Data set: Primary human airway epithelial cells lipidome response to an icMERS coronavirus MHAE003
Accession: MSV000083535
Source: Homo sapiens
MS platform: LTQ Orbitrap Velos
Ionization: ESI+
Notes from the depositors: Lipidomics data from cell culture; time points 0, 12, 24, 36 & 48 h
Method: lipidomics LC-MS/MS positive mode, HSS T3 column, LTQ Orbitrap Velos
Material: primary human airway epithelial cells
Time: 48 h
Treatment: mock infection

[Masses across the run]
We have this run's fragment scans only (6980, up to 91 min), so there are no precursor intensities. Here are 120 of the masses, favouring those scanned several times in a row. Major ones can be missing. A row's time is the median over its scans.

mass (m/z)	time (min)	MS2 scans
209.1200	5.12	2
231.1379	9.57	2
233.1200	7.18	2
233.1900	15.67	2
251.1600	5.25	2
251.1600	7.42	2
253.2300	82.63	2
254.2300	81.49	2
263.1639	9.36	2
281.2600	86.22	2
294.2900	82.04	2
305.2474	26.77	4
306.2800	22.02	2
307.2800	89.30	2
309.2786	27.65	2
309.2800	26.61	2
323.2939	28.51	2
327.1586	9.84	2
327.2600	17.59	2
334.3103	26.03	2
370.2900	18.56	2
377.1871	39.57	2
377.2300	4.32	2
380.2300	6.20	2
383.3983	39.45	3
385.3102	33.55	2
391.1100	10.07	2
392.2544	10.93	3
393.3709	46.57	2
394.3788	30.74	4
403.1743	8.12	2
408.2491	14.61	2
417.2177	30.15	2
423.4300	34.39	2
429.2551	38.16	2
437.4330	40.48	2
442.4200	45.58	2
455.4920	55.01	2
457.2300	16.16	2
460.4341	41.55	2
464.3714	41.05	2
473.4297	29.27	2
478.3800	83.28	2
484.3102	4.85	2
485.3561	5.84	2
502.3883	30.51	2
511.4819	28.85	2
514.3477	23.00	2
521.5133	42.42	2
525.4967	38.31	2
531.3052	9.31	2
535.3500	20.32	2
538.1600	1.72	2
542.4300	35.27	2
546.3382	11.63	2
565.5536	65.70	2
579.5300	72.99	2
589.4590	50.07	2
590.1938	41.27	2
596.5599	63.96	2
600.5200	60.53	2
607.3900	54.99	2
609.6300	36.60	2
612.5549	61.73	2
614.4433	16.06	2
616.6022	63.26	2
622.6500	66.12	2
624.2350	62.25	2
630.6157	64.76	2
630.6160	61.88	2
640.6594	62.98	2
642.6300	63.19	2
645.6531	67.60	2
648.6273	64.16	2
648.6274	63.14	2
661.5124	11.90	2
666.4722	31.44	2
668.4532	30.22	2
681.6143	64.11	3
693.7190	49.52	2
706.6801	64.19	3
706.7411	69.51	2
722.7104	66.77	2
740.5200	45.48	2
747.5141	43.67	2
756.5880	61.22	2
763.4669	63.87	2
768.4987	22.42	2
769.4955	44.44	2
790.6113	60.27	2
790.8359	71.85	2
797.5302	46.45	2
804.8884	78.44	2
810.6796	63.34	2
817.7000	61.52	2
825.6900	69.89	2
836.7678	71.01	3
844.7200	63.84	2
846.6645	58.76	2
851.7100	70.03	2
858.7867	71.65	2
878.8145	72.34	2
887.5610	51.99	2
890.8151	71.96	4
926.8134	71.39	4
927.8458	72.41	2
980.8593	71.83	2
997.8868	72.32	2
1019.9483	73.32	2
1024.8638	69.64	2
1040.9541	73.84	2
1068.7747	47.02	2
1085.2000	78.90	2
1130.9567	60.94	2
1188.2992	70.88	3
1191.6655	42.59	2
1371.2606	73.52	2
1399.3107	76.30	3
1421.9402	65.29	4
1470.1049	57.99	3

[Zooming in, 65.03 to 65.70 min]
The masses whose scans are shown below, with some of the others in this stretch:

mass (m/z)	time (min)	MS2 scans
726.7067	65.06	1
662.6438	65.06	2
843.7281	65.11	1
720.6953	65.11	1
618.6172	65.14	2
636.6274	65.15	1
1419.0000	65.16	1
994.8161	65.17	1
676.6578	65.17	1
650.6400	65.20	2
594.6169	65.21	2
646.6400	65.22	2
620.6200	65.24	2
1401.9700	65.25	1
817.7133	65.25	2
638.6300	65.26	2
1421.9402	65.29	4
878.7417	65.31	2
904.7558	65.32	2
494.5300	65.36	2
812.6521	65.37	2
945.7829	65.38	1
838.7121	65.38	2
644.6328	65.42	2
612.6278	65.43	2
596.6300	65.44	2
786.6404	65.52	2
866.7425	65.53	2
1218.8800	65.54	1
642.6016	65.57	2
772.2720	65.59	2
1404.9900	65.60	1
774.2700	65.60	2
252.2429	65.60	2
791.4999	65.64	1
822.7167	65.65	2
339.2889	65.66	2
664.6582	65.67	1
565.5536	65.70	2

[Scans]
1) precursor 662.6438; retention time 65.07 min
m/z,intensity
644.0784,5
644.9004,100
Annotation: Ion formula C43H84NO3+; adduct and structure open. This scan alone may not settle the call. Much of the strong signal is not assigned to this ion.

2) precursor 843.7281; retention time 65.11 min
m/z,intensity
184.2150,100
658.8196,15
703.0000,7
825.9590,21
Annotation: Ion formula probably C49H100N2O6P+. This scan alone may not settle the call. Much of the strong signal is not assigned to this ion.

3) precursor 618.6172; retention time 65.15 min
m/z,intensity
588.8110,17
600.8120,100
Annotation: Ion formula C41H80NO2+; adduct and structure open. This scan alone may not settle the call. Much of the strong signal is not assigned to this ion.

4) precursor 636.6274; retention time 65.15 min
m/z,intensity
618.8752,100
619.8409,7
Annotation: Ion formula probably C41H82NO3+.

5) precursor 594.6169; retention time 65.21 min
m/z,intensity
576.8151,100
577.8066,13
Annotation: Ion formula C39H80NO2+; adduct and structure open. This scan alone may not settle the call.

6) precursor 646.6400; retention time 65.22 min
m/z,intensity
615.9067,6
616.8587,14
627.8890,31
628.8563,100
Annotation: Ion formula probably C43H82NO2+. What was isolated is the M+2 isotope of that ion.

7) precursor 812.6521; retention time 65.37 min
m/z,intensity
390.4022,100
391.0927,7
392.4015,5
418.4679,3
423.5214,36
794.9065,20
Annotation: Ion formula C47H91NO7P+; adduct and structure open. This scan alone may not settle the call. Much of the strong signal is not assigned to this ion.

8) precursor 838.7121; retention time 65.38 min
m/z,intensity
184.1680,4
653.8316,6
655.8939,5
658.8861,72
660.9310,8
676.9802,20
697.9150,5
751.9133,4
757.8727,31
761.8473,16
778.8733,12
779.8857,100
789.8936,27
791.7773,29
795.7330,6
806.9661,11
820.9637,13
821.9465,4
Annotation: Ion formula C50H96NO8+; adduct and structure open. This scan alone may not settle the call. Much of the strong signal is not assigned to this ion.

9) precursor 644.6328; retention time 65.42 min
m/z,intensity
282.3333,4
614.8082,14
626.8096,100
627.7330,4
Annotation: Ion formula C43H82NO2+; adduct and structure open. This scan alone may not settle the call. Much of the strong signal is not assigned to this ion.

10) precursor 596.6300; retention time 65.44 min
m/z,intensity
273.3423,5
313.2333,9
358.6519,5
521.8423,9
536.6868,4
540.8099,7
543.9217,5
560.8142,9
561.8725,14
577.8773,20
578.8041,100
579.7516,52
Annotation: Reads as inorganic or metal-containing ion. This scan alone may not settle the call. (p = 0.77)

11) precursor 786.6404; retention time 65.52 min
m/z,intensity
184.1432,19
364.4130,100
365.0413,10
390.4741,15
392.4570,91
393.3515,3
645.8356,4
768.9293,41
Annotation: Ion formula C45H89NO7P+; adduct and structure open. This scan alone may not settle the call. Much of the strong signal is not assigned to this ion.

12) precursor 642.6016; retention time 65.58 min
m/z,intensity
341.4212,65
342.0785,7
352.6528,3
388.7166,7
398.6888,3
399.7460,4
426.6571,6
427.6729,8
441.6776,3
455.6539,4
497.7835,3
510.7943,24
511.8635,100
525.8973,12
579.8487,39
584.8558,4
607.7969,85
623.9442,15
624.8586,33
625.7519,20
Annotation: Ion formula probably C39H80NO5+. Much of the strong signal is not assigned to this ion.

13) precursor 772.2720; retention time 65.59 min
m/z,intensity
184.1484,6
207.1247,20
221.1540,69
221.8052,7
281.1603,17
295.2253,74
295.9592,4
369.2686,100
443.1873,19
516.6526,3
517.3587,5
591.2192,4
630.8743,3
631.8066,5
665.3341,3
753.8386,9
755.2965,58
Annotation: Reads as siloxane background ion. This scan alone may not settle the call. (p = 0.93)

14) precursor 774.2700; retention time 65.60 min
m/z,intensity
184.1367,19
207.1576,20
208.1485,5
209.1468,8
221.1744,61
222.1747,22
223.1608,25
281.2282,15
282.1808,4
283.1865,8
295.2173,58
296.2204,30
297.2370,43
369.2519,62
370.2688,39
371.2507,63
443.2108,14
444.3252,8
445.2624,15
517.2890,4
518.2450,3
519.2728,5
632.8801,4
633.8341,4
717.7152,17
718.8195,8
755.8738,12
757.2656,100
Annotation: Reads as siloxane background ion. This scan alone may not settle the call. (p = 0.93)

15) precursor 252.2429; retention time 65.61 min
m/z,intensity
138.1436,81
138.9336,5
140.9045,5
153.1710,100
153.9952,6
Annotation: Ion formula C15H30N3+; adduct and structure open. This scan alone may not settle the call. Much of the strong signal is not assigned to this ion.

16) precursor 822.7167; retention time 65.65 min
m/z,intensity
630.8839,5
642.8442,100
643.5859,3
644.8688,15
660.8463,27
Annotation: Ion formula C50H96NO7+; adduct and structure open. This scan alone may not settle the call. Much of the strong signal is not assigned to this ion.

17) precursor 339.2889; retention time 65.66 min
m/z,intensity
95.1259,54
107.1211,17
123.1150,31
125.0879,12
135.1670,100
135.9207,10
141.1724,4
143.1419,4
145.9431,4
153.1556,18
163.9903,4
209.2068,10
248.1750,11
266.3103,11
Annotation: Ion formula C21H39O3+; adduct and structure open. This scan alone may not settle the call. Much of the strong signal is not assigned to this ion.

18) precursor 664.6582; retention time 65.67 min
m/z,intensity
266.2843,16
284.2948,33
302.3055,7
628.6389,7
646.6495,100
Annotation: A weak lead: Cer 43:1;O2, C43H85NO3, [M+H]+. (p = 0.60).
Assigned peaks:
m/z 646.6495 C43H84NO2+
m/z 628.6389 C43H82NO+
m/z 302.3055 C18H40NO2+
m/z 284.2948 C18H38NO+
m/z 266.2843 C18H36N+

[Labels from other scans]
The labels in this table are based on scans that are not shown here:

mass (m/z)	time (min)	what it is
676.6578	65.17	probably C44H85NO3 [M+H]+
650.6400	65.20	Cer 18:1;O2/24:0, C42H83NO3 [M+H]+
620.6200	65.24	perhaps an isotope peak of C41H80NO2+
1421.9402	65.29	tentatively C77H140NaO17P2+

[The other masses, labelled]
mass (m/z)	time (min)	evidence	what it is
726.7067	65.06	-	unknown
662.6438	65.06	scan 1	probably C43H84NO3+ (the spectrum may be mixed)
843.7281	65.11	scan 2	tentatively C49H100N2O6P+ (the spectrum may be mixed)
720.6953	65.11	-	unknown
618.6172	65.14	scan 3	probably C41H80NO2+ (the spectrum may be mixed)
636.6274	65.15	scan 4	tentatively C41H82NO3+
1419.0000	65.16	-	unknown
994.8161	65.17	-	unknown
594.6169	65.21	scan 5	probably C39H80NO2+
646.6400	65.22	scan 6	perhaps an isotope peak of C43H82NO2+
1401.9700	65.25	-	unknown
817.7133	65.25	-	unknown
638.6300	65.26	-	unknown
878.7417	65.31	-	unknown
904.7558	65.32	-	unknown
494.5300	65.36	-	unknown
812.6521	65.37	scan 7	probably C47H91NO7P+ (the spectrum may be mixed)
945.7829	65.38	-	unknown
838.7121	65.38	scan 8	probably C50H96NO8+ (the spectrum may be mixed)
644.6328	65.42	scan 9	probably C43H82NO2+ (the spectrum may be mixed)
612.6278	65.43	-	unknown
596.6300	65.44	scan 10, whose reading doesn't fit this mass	unknown
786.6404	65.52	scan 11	probably C45H89NO7P+ (the spectrum may be mixed)
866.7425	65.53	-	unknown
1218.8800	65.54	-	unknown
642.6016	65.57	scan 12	tentatively C39H80NO5+ (the spectrum may be mixed)
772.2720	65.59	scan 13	probably a siloxane background ion
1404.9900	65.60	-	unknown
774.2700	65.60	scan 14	probably a siloxane background ion
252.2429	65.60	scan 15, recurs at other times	probably C15H30N3+ (the spectrum may be mixed) (perhaps background, or a peak's tail)
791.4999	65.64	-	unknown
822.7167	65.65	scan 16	probably C50H96NO7+ (the spectrum may be mixed)
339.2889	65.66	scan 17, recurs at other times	probably C21H39O3+ (the spectrum may be mixed) (perhaps background, or a peak's tail)
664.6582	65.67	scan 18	tentatively Cer 43:1;O2, C43H85NO3 [M+H]+
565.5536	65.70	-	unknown